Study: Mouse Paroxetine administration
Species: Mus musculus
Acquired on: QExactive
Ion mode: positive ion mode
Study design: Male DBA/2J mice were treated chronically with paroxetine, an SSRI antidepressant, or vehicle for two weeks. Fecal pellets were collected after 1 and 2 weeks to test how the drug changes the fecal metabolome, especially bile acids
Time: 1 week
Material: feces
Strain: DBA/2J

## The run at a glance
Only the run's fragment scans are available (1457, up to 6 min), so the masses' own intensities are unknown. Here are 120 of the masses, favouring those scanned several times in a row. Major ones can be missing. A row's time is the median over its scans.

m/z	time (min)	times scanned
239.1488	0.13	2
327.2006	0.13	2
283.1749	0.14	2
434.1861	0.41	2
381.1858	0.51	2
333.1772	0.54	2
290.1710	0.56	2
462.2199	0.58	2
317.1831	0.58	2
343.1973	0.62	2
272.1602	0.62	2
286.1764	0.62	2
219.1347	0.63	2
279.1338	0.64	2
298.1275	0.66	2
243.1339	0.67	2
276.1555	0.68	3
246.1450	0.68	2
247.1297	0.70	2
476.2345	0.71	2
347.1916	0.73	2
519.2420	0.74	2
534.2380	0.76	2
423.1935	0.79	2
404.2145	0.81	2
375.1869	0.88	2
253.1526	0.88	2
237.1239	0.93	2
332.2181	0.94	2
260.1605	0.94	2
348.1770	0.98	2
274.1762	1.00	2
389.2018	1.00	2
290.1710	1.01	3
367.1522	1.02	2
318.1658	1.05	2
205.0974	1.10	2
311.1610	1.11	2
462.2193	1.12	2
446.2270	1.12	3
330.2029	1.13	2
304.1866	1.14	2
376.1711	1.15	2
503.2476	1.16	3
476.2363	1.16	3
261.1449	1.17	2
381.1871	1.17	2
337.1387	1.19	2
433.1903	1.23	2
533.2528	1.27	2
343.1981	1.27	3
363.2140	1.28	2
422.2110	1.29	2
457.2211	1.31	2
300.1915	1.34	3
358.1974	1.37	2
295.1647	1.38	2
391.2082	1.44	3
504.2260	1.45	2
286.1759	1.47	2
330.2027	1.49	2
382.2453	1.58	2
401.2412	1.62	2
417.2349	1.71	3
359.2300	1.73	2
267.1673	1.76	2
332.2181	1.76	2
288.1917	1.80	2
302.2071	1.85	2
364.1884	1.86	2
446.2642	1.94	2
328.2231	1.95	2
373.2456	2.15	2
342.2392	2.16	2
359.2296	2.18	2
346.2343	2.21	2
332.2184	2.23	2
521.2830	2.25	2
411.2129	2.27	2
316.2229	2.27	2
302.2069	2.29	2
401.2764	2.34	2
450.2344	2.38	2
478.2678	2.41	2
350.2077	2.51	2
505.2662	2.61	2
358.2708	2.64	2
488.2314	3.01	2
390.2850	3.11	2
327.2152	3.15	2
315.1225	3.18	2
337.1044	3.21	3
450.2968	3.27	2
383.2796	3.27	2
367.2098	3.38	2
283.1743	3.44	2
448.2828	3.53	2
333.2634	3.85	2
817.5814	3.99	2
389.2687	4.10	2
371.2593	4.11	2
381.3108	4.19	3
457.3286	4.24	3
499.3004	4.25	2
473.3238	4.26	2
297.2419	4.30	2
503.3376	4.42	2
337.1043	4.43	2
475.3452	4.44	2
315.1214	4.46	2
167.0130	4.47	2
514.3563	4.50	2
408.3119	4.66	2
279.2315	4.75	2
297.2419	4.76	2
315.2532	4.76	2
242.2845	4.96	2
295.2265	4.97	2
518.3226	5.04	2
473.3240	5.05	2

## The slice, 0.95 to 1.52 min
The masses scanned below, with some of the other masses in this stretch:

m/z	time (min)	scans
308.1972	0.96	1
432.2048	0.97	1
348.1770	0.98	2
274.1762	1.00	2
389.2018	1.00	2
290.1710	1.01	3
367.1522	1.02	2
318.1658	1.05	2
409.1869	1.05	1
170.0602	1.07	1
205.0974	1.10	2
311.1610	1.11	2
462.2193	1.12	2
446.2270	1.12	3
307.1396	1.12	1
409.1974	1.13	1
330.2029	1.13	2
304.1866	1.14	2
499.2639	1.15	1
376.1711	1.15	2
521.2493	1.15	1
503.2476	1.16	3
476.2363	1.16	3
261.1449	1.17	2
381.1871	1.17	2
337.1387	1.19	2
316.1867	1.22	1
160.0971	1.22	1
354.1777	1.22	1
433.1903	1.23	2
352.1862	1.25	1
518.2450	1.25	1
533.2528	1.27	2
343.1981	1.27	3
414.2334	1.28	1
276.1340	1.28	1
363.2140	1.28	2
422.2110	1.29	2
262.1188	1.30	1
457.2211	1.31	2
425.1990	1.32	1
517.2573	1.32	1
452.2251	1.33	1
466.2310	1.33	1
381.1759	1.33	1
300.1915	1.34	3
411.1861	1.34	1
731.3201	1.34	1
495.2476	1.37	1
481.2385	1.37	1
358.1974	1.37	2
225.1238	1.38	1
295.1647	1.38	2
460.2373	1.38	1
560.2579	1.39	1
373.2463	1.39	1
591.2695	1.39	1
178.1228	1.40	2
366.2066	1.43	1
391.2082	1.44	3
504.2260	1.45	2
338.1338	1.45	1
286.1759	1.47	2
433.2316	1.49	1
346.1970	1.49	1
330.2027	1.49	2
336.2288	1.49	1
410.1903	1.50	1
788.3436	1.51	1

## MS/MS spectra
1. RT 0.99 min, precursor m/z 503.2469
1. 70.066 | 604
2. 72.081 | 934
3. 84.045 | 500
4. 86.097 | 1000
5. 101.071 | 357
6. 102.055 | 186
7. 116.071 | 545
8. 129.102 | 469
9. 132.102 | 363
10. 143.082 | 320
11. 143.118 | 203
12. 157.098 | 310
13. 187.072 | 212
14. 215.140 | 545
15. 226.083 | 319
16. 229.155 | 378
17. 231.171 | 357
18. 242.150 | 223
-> Fragments with one fitting formula: 143.082 C6H11N2O2+, 116.071 C5H10NO2+, 102.055 C4H8NO2+, 101.071 C4H9N2O+, 86.097 C5H12N+, 84.045 C4H6NO+, 72.081 C4H10N+, 70.066 C4H8N+. Often a marker: 86.097 (leucine or isoleucine immonium), 84.045 (glutamate or glutamine fragment), 70.066 (proline immonium); isomers are possible. No formula scored well. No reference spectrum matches.

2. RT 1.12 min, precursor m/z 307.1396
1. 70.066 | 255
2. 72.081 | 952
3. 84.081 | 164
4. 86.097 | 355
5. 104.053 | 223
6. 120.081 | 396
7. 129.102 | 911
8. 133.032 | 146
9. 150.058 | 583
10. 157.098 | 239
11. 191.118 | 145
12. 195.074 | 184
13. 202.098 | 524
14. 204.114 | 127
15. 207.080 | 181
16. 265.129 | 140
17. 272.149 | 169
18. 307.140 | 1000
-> Losses from the precursor: C2H2O to 265.129. Fragments with one fitting formula: 86.097 C5H12N+, 84.081 C5H10N+, 72.081 C4H10N+, 70.066 C4H8N+. Often a marker: 86.097 (leucine or isoleucine immonium), 84.081 (lysine or pipecolate immonium), 70.066 (proline immonium); isomers are possible. No formula scored well. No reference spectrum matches.

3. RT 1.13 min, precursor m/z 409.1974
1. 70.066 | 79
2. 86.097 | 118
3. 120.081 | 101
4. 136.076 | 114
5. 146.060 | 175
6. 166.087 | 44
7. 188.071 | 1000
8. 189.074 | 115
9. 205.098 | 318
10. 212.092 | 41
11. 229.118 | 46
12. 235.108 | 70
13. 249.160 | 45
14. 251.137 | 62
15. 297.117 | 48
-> Fragments with one fitting formula: 86.097 C5H12N+, 70.066 C4H8N+. Ranked ion formulas (unconfirmed): C20H29N2O7+, score 0.33. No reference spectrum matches.

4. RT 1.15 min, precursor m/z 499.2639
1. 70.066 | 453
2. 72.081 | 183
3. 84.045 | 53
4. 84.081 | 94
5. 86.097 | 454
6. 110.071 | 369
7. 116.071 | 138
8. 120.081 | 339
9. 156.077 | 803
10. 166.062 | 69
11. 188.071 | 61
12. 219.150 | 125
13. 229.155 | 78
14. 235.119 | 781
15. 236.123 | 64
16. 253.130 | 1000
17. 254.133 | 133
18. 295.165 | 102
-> Ion C25H35N6O5+, likely [M+H]+ of C25H34N6O5; structure open.
Fragment ions: 70.066 C4H8N+ | 72.081 C4H10N+ | 84.045 C4H6NO+ | 84.081 C5H10N+ | 86.097 C5H12N+ | 110.071 C5H8N3+ | 116.071 C5H10NO2+ | 156.077 C6H10N3O2+ | 166.062 C7H8N3O2+ | 188.071 C11H10NO2+ | 219.150 C13H19N2O+ | 229.155 C11H21N2O3+ | 235.119 C11H15N4O2+ | 253.130 C11H17N4O3+ | 295.165 C15H23N2O4+
Chance of each structure for C25H34N6O5 [M+H]+: CC(C)C(NC(=O)C(N)Cc1ccccc1)C(=O)N1CCCC1C(=O)NC(Cc1cnc[nH]1)C(=O)O (in silico), p=0.08 | CC(C)C(N)C(=O)NC(Cc1ccccc1)C(=O)N1CCCC1C(=O)NC(Cc1cnc[nH]1)C(=O)O (in silico), p=0.08 | not listed, p=0.84

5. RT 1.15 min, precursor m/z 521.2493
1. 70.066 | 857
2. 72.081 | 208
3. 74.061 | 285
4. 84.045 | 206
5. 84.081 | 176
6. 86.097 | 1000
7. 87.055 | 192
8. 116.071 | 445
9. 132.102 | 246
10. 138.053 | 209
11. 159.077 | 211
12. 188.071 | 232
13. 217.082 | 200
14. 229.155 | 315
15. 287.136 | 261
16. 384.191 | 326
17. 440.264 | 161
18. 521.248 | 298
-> Comes out with scan 4, and the two masses fit one molecule, C25H34N6O5, as [M+H]+ there and [M+Na]+ here. That would make the ion C25H34N6NaO5+.
Fragment ions: 70.066 C4H8N+ | 72.081 C4H10N+ | 74.061 C3H8NO+ | 84.045 C4H6NO+ | 84.081 C5H10N+ | 86.097 C5H12N+ | 87.055 C3H7N2O+ | 116.071 C5H10NO2+ | 132.102 C6H14NO2+ | 138.053 C5H9NNaO2+ | 159.077 C6H11N2O3+ | 188.071 C11H10NO2+ | 229.155 C11H21N2O3+ | 440.264 C24H34N5O3+ (CNNaO2 lost) | 521.248 C25H34N6NaO5+ (precursor)

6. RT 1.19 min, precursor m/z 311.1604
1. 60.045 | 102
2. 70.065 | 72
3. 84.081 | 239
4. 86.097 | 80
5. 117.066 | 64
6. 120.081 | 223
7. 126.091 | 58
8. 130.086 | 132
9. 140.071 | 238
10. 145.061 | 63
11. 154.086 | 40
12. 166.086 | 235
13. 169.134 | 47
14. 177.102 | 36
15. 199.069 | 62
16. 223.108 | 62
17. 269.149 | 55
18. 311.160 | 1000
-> Ion C15H23N2O5+, likely [M+H]+ of C15H22N2O5; structure open.
Fragment ions: 60.045 C2H6NO+ | 70.065 C4H8N+ | 84.081 C5H10N+ | 86.097 C5H12N+ | 117.066 C4H9N2O2+ (C11H14O3 lost) | 126.091 C7H12NO+ (C8H11NO4 lost) | 130.086 C6H12NO2+ (C9H11NO3 lost) | 140.071 C7H10NO2+ (C8H13NO3 lost) | 145.061 C5H9N2O3+ (C10H14O2 lost) | 154.086 C8H12NO2+ (C7H11NO3 lost) | 166.086 C9H12NO2+ (C6H11NO3 lost) | 169.134 C9H17N2O+ (C6H6O4 lost) | 177.102 C10H13N2O+ (C5H10O4 lost) | 223.108 C11H15N2O3+ (C4H8O2 lost) | 269.149 C13H21N2O4+ (C2H2O lost) | 311.160 C15H23N2O5+ (precursor)

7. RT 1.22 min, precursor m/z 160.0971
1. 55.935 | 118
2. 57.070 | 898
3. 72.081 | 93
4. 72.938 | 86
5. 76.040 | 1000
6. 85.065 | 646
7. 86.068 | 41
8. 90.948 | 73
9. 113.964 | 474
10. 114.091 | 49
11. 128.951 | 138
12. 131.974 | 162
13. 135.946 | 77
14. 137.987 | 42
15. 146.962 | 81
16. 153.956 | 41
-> Ion C7H14NO3+, likely [M+H]+ of C7H13NO3; structure open. Likely class: Carboxylic acids and derivatives.
Fragment ions: 57.070 C4H9+ (C3H5NO3 lost) | 72.081 C4H10N+ (C3H4O3 lost) | 76.040 C2H6NO2+ (C5H8O lost) | 85.065 C5H9O+ (C2H5NO2 lost) | 114.091 C6H12NO+ (CH2O2 lost)
Chance of each structure for C7H13NO3 [M+H]+: Gly-C5:0, CCCCC(=O)NCC(=O)O, p=0.30 | Isovalerylglycine, CC(C)CC(=O)NCC(=O)O, p=0.15 | 2-methylbutyrylglycine, CCC(C)C(=O)NCC(=O)O, p=0.05 | not listed, p=0.50

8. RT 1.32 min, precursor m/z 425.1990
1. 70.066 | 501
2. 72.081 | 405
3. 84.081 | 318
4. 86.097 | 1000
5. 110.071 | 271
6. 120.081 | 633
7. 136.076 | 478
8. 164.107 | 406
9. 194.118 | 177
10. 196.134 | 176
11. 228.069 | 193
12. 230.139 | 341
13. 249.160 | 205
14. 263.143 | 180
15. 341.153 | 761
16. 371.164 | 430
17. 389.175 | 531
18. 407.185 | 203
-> Fragments with one fitting formula: 164.107 C10H14NO+, 86.097 C5H12N+, 84.081 C5H10N+, 72.081 C4H10N+, 70.066 C4H8N+. Often a marker: 86.097 (leucine or isoleucine immonium), 84.081 (lysine or pipecolate immonium), 70.066 (proline immonium); isomers are possible. Ranked ion formulas (unconfirmed): C23H26FN4O3+, score 0.19. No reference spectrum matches.

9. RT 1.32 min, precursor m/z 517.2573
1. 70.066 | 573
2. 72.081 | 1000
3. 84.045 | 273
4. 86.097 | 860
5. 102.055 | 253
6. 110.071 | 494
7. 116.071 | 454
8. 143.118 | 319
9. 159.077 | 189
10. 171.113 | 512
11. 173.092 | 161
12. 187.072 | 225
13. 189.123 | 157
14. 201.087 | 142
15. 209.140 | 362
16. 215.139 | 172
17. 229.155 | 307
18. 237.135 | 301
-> Ranked ion formulas (unconfirmed): C28H38KN4O3+, score 0.56. The first would be C28H38N4O3 as [M+K]+. Assuming C28H38KN4O3+: fragment formulas: 229.155 C11H21N2O3+, 215.139 C10H19N2O3+, 209.140 C10H17N4O+, 189.123 C8H17N2O3+, 173.092 C7H13N2O3+, 171.113 C8H15N2O2+, 159.077 C6H11N2O3+, 143.118 C7H15N2O+, 116.071 C5H10NO2+, 110.071 C5H8N3+, 102.055 C4H8NO2+, 86.097 C5H12N+, 84.045 C4H6NO+, 72.081 C4H10N+, 70.066 C4H8N+. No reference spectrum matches.

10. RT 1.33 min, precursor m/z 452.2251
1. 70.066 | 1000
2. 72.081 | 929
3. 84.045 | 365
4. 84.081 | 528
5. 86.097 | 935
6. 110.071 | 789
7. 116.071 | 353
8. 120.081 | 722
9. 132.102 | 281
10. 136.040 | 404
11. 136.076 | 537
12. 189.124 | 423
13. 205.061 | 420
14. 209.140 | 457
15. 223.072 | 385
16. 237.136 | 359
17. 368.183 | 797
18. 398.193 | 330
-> Losses from the precursor: 3 H2O to 398.193. Fragments with one fitting formula: 132.102 C6H14NO2+, 116.071 C5H10NO2+, 86.097 C5H12N+, 84.081 C5H10N+, 84.045 C4H6NO+, 72.081 C4H10N+, 70.066 C4H8N+. Often a marker: 86.097 (leucine or isoleucine immonium), 84.081 (lysine or pipecolate immonium), 84.045 (glutamate or glutamine fragment); isomers are possible. Ranked ion formulas (unconfirmed): C18H34N3O10+, score 0.08. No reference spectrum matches.

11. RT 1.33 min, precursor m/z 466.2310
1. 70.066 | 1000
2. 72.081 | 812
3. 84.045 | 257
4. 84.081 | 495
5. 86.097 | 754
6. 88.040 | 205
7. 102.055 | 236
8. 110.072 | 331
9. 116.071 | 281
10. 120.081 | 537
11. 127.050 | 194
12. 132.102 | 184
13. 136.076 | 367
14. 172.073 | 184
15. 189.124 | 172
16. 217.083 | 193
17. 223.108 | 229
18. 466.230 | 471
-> Fragments with one fitting formula: 127.050 C5H7N2O2+, 116.071 C5H10NO2+, 102.055 C4H8NO2+, 88.040 C3H6NO2+, 86.097 C5H12N+, 84.081 C5H10N+, 84.045 C4H6NO+, 72.081 C4H10N+, 70.066 C4H8N+. Often a marker: 86.097 (leucine or isoleucine immonium), 84.081 (lysine or pipecolate immonium), 84.045 (glutamate or glutamine fragment); isomers are possible. No formula scored well. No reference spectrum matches.

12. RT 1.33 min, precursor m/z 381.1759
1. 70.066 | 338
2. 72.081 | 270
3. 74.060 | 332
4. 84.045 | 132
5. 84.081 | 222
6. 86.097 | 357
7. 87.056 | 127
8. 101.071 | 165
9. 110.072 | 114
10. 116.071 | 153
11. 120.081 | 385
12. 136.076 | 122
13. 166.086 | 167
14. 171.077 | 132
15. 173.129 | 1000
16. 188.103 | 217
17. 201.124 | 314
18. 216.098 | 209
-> Tentatively Asn-Thr-Phe, CC(O)C(NC(=O)C(N)CC(N)=O)C(=O)NC(Cc1ccccc1)C(=O)O or a related isomer (C17H24N4O6, [M+H]+). This scan alone may not settle the call.
Fragment ions: 70.066 C4H8N+ | 72.081 C4H10N+ | 74.060 C3H8NO+ | 84.045 C4H6NO+ | 84.081 C5H10N+ | 86.097 C5H12N+ | 87.056 C3H7N2O+ | 101.071 C4H9N2O+ | 110.072 C5H8N3+ | 116.071 C5H10NO2+ | 136.076 C8H10NO+ | 166.086 C9H12NO2+ | 171.077 C7H11N2O3+ | 173.129 C8H17N2O2+ | 188.103 C7H14N3O3+ (C10H11NO3 lost) | 201.124 C9H17N2O3+ (C8H8N2O3 lost) | 216.098 C8H14N3O4+ (C9H11NO2 lost)

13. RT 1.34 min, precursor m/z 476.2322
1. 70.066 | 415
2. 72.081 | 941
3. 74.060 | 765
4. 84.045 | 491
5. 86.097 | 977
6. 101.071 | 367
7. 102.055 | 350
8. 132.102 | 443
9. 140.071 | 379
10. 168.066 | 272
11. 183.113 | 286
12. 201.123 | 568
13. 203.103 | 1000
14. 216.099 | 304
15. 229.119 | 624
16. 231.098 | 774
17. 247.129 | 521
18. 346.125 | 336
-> Fragments with one fitting formula: 168.066 C8H10NO3+, 102.055 C4H8NO2+, 101.071 C4H9N2O+, 86.097 C5H12N+, 84.045 C4H6NO+, 74.060 C3H8NO+, 72.081 C4H10N+, 70.066 C4H8N+. Often a marker: 86.097 (leucine or isoleucine immonium), 84.045 (glutamate or glutamine fragment), 70.066 (proline immonium); isomers are possible. No formula scored well. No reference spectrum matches.

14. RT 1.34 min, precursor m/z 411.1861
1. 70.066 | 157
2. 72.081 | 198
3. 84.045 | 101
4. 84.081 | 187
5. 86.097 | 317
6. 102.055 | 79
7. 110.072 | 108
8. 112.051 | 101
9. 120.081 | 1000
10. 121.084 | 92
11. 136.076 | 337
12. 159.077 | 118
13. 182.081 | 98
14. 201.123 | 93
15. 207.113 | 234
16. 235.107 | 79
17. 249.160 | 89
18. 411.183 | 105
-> Tentative composition C16H28N4NaO7+. This ion alone may not settle the call.
Fragment ions: 70.066 C4H8N+ | 72.081 C4H10N+ | 84.045 C4H6NO+ | 84.081 C5H10N+ | 86.097 C5H12N+ | 102.055 C4H8NO2+ | 110.072 C5H8N3+ | 112.051 C4H6N3O+ | 136.076 C8H10NO+ | 159.077 C6H11N2O3+ | 182.081 C9H12NO3+ | 201.123 C9H17N2O3+ | 207.113 C11H15N2O2+ | 235.107 C12H15N2O3+ | 249.160 C14H21N2O2+ (C2H7N2NaO5 lost) | 411.183 C16H28N4NaO7+ (precursor)

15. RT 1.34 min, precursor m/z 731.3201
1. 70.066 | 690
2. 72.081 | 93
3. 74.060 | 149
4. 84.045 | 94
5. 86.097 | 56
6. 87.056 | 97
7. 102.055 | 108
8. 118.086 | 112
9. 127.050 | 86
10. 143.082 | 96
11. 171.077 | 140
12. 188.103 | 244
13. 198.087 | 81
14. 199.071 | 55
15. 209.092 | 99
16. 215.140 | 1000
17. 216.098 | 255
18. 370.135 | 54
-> Ion C29H47N8O14+, likely [M+H]+ of C29H46N8O14; structure open.
Fragment ions: 70.066 C4H8N+ | 72.081 C4H10N+ | 74.060 C3H8NO+ | 84.045 C4H6NO+ | 86.097 C5H12N+ | 87.056 C3H7N2O+ | 102.055 C4H8NO2+ | 118.086 C5H12NO2+ | 127.050 C5H7N2O2+ | 143.082 C6H11N2O2+ | 171.077 C7H11N2O3+ | 188.103 C7H14N3O3+ | 198.087 C8H12N3O3+ | 199.071 C8H11N2O4+ | 209.092 C10H13N2O3+ | 215.140 C10H19N2O3+

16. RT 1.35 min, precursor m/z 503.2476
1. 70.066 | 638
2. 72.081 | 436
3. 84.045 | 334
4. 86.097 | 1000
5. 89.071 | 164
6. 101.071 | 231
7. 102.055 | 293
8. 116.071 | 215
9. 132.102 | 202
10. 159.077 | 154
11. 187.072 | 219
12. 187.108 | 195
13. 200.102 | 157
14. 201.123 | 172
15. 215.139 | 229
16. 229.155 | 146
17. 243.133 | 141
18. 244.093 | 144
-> Fragments with one fitting formula: 159.077 C6H11N2O3+, 132.102 C6H14NO2+, 116.071 C5H10NO2+, 102.055 C4H8NO2+, 101.071 C4H9N2O+, 89.071 C3H9N2O+, 86.097 C5H12N+, 84.045 C4H6NO+, 72.081 C4H10N+, 70.066 C4H8N+. Often a marker: 86.097 (leucine or isoleucine immonium), 84.045 (glutamate or glutamine fragment), 70.066 (proline immonium); isomers are possible. No formula scored well. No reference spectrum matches.

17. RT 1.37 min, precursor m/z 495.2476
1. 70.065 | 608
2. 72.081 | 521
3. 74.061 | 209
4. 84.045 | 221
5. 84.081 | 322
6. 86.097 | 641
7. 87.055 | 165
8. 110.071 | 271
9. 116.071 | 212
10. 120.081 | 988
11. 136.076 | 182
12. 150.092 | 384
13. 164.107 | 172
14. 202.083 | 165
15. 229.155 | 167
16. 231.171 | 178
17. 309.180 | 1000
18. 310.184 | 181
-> Fragments with one fitting formula: 116.071 C5H10NO2+, 87.055 C3H7N2O+, 86.097 C5H12N+, 84.081 C5H10N+, 84.045 C4H6NO+, 74.061 C3H8NO+, 72.081 C4H10N+, 70.065 C4H8N+. Often a marker: 86.097 (leucine or isoleucine immonium), 84.081 (lysine or pipecolate immonium), 84.045 (glutamate or glutamine fragment); isomers are possible. No formula scored well. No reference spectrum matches.

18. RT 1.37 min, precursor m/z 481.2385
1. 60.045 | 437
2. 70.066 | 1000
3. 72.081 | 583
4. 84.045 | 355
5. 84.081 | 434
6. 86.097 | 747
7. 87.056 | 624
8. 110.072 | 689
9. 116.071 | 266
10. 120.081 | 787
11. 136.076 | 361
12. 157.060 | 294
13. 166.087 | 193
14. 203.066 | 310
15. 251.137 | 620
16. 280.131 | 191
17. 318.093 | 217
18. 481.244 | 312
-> Fragments with one fitting formula: 157.060 C6H9N2O3+, 116.071 C5H10NO2+, 87.056 C3H7N2O+, 86.097 C5H12N+, 84.081 C5H10N+, 84.045 C4H6NO+, 72.081 C4H10N+, 70.066 C4H8N+, 60.045 C2H6NO+. Often a marker: 86.097 (leucine or isoleucine immonium), 84.081 (lysine or pipecolate immonium), 84.045 (glutamate or glutamine fragment); isomers are possible. No formula scored well. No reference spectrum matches.

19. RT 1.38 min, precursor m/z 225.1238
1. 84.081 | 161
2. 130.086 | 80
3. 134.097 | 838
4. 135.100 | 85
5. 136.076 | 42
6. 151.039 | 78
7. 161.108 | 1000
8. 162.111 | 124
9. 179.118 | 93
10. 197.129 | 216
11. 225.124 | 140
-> Ion C11H17N2O3+, likely [M+H]+ of C11H16N2O3; structure open. Likely class: Carboxylic acids and derivatives.
Fragment ions: 84.081 C5H10N+ (C6H7NO3 lost) | 130.086 C6H12NO2+ (C5H5NO lost) | 134.097 C9H12N+ (C2H5NO3 lost) | 136.076 C8H10NO+ (C3H7NO2 lost) | 151.039 C8H7O3+ (C3H10N2 lost) | 161.108 C10H13N2+ (CH2O2 + H2O lost) | 179.118 C10H15N2O+ (CH2O2 lost) | 197.129 C10H17N2O2+ (CO lost) | 225.124 C11H17N2O3+ (precursor)
Chance of each structure for C11H16N2O3 [M+H]+: 2-amino-6-(2-formylpyrrol-1-yl)hexanoic acid, NC(CCCCn1cccc1C=O)C(=O)O, p=0.20 | O=CNC(CCCCn1cccc1)C(=O)O (in silico), p=0.05 | not listed, p=0.75

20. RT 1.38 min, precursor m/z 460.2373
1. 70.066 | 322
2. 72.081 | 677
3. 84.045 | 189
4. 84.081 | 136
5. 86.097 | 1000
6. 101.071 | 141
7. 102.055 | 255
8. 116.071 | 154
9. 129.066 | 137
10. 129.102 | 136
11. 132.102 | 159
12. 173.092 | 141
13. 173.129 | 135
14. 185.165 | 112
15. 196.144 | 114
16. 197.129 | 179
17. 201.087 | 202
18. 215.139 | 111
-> Ion C19H34N5O8+, likely [M+H]+ of C19H33N5O8; structure open.
Fragment ions: 70.066 C4H8N+ | 72.081 C4H10N+ | 84.045 C4H6NO+ | 84.081 C5H10N+ | 86.097 C5H12N+ | 101.071 C4H9N2O+ | 102.055 C4H8NO2+ | 116.071 C5H10NO2+ | 129.066 C5H9N2O2+ | 129.102 C6H13N2O+ | 132.102 C6H14NO2+ | 173.092 C7H13N2O3+ | 173.129 C8H17N2O2+ | 185.165 C10H21N2O+ | 196.144 C10H18N3O+ | 197.129 C10H17N2O2+ | 201.087 C8H13N2O4+ | 215.139 C10H19N2O3+

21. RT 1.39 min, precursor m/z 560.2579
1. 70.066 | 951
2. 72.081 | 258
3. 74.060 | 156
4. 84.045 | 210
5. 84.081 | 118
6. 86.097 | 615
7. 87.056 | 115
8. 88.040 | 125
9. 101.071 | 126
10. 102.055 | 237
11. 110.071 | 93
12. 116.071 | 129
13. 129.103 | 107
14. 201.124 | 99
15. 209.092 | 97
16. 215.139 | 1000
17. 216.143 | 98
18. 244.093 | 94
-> Tentative composition C23H38N5O11+.
Fragment ions: 70.066 C4H8N+ | 72.081 C4H10N+ | 74.060 C3H8NO+ | 84.045 C4H6NO+ | 84.081 C5H10N+ | 86.097 C5H12N+ | 87.056 C3H7N2O+ | 88.040 C3H6NO2+ | 101.071 C4H9N2O+ | 102.055 C4H8NO2+ | 110.071 C5H8N3+ | 116.071 C5H10NO2+ | 129.103 C6H13N2O+ | 201.124 C9H17N2O3+ | 209.092 C10H13N2O3+ | 215.139 C10H19N2O3+ | 244.093 C9H14N3O5+

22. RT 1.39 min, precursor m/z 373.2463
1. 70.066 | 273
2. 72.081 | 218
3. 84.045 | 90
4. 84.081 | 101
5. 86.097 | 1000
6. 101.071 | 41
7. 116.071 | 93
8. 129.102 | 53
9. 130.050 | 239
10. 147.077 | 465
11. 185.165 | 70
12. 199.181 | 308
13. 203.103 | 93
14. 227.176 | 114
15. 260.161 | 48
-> Tentatively Ile-Ile-Gln, CCC(C)C(N)C(=O)NC(C(=O)NC(CCC(N)=O)C(=O)O)C(C)CC or a related isomer (C17H32N4O5, [M+H]+).
Fragment ions: 70.066 C4H8N+ | 72.081 C4H10N+ | 84.045 C4H6NO+ | 84.081 C5H10N+ | 86.097 C5H12N+ | 101.071 C4H9N2O+ | 116.071 C5H10NO2+ | 129.102 C6H13N2O+ | 130.050 C5H8NO3+ | 147.077 C5H11N2O3+ | 185.165 C10H21N2O+ (C7H12N2O4 lost) | 199.181 C11H23N2O+ (C6H10N2O4 lost) | 203.103 C8H15N2O4+ (C9H18N2O lost) | 227.176 C12H23N2O2+ (C5H10N2O3 lost) | 260.161 C11H22N3O4+ (C6H11NO lost)
Chance of each structure for C17H32N4O5 [M+H]+: Ile-Ile-Gln, CCC(C)C(N)C(=O)NC(C(=O)NC(CCC(N)=O)C(=O)O)C(C)CC, p=0.12 | Ile-Leu-Gln, CCC(C)C(N)C(=O)NC(CC(C)C)C(=O)NC(CCC(N)=O)C(=O)O, p=0.04 | Leu-Leu-Gln, CC(C)CC(N)C(=O)NC(CC(C)C)C(=O)NC(CCC(N)=O)C(=O)O, p=0.03 | not listed, p=0.81

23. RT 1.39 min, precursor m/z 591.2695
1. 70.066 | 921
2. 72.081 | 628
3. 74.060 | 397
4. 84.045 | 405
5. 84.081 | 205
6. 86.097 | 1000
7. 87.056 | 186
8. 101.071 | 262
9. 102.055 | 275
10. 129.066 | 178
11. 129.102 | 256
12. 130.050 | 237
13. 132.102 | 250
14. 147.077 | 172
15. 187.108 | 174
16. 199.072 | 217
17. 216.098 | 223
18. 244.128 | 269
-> Fragments with one fitting formula: 147.077 C5H11N2O3+, 130.050 C5H8NO3+, 129.066 C5H9N2O2+, 102.055 C4H8NO2+, 101.071 C4H9N2O+, 87.056 C3H7N2O+, 86.097 C5H12N+, 84.081 C5H10N+, 84.045 C4H6NO+, 74.060 C3H8NO+, 72.081 C4H10N+, 70.066 C4H8N+. Often a marker: 86.097 (leucine or isoleucine immonium), 84.081 (lysine or pipecolate immonium), 84.045 (glutamate or glutamine fragment); isomers are possible. No formula scored well. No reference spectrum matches.

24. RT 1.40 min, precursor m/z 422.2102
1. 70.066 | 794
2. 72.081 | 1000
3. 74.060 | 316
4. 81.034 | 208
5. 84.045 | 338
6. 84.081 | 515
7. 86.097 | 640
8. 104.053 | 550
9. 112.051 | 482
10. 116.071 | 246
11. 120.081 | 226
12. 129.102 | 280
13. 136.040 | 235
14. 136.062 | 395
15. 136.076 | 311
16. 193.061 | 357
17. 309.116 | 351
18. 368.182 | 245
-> Fragments with one fitting formula: 116.071 C5H10NO2+, 86.097 C5H12N+, 84.081 C5H10N+, 84.045 C4H6NO+, 81.034 C5H5O+, 74.060 C3H8NO+, 72.081 C4H10N+, 70.066 C4H8N+. Often a marker: 86.097 (leucine or isoleucine immonium), 84.081 (lysine or pipecolate immonium), 84.045 (glutamate or glutamine fragment); isomers are possible. Ranked ion formulas (unconfirmed): C21H32N3O4S+, score 0.12. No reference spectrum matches.

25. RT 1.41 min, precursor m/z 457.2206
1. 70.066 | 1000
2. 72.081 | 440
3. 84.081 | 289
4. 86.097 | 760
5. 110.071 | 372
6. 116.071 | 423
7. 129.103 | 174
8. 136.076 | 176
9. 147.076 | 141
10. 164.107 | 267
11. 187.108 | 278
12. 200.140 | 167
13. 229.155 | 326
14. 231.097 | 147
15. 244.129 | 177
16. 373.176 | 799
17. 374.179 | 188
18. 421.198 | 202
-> Fragments with one fitting formula: 147.076 C5H11N2O3+, 129.103 C6H13N2O+, 116.071 C5H10NO2+, 86.097 C5H12N+, 84.081 C5H10N+, 72.081 C4H10N+, 70.066 C4H8N+. Often a marker: 86.097 (leucine or isoleucine immonium), 84.081 (lysine or pipecolate immonium), 70.066 (proline immonium); isomers are possible. Ranked ion formulas (unconfirmed): C22H29N6O5+, score 0.31. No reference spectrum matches.

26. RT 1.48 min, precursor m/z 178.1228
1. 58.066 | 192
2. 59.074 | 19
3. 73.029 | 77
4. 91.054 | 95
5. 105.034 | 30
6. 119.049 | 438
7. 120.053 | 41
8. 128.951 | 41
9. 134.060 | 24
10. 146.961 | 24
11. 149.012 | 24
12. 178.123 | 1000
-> [M]+ of C11H16NO; best candidate, uncertain: trimethyl(phenacyl)azanium, C[N+](C)(C)CC(=O)c1ccccc1.
Fragment ions: 58.066 C3H8N+ (C8H8O lost) | 91.054 C7H7+ (C4H9NO lost) | 105.034 C7H5O+ (C4H11N lost) | 119.049 C8H7O+ (C3H9N lost) | 134.060 C8H8NO+ (C3H8 lost) | 178.123 C11H16NO+ (precursor)
Chance of each structure for C11H16NO [M]+: trimethyl(phenacyl)azanium, C[N+](C)(C)CC(=O)c1ccccc1, p=0.56 | not listed, p=0.44

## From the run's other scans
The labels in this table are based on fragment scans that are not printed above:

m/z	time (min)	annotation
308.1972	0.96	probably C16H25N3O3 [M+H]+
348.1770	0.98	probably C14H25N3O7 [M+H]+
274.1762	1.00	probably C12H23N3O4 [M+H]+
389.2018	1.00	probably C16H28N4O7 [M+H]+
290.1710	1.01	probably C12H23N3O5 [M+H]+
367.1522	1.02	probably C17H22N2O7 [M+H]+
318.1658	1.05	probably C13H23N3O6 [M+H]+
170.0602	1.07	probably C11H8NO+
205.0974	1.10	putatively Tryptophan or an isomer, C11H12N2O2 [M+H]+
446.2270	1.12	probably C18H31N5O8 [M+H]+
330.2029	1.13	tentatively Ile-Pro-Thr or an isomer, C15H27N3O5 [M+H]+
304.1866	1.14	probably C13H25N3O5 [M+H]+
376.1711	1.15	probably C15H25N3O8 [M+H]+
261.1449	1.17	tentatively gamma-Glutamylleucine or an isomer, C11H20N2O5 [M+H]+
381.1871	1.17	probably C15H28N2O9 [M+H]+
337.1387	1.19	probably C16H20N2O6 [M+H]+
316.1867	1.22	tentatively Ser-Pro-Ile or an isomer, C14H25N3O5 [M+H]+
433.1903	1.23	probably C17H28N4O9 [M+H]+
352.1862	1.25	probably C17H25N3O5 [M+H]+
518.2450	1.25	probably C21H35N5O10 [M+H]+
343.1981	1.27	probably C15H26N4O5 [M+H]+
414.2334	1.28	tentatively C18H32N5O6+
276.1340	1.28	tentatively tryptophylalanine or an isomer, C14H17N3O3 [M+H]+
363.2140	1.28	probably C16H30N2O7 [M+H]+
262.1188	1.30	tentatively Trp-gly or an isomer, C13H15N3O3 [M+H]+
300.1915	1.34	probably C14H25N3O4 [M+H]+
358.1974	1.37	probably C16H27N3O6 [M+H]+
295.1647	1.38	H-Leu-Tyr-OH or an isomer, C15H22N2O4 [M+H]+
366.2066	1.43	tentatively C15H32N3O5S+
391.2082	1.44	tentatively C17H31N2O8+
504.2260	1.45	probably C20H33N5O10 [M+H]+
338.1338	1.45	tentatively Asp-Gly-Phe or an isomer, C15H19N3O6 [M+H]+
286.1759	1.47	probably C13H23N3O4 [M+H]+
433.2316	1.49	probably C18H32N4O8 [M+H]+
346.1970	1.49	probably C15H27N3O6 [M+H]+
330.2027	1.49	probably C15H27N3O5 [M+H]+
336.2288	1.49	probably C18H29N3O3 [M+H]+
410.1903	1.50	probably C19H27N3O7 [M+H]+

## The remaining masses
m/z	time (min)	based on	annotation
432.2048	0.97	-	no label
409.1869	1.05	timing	probably [2M+H]+ of the molecule that gives 205.0974 (putatively Tryptophan or an isomer)
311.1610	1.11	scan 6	probably C15H22N2O5 [M+H]+
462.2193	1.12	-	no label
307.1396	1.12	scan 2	no label
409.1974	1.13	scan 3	no label
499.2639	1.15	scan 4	probably C25H34N6O5 [M+H]+
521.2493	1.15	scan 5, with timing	probably [M+Na]+ of the molecule that gives 499.2639 (C25H34N6O5)
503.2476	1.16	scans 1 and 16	no label
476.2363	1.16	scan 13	no label
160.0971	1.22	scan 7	probably C7H13NO3 [M+H]+
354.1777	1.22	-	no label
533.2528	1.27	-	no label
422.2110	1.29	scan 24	no label
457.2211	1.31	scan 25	no label
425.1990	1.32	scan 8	no label
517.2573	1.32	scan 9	no label
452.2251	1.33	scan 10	no label
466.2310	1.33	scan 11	no label
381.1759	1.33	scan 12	tentatively Asn-Thr-Phe or an isomer, C17H24N4O6 [M+H]+
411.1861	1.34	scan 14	tentatively C16H28N4NaO7+
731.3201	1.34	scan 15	probably C29H46N8O14 [M+H]+
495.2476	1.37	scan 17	no label
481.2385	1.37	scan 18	no label
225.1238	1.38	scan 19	probably C11H16N2O3 [M+H]+
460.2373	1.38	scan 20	probably C19H33N5O8 [M+H]+
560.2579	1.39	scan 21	tentatively C23H38N5O11+
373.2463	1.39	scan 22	tentatively Ile-Ile-Gln or an isomer, C17H32N4O5 [M+H]+
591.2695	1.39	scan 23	no label
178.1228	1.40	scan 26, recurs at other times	tentatively trimethyl(phenacyl)azanium, C11H16NO [M]+ (perhaps background, or a peak's tail)
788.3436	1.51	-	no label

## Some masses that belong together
- At 1.10 min, 2 masses probably come from one molecule, putatively Tryptophan or an isomer (C11H12N2O2): 205.0974 [M+H]+ and 409.1869 [2M+H]+.
- At 1.15 min, 2 masses probably come from one molecule, C25H34N6O5: 499.2639 [M+H]+ and 521.2493 [M+Na]+.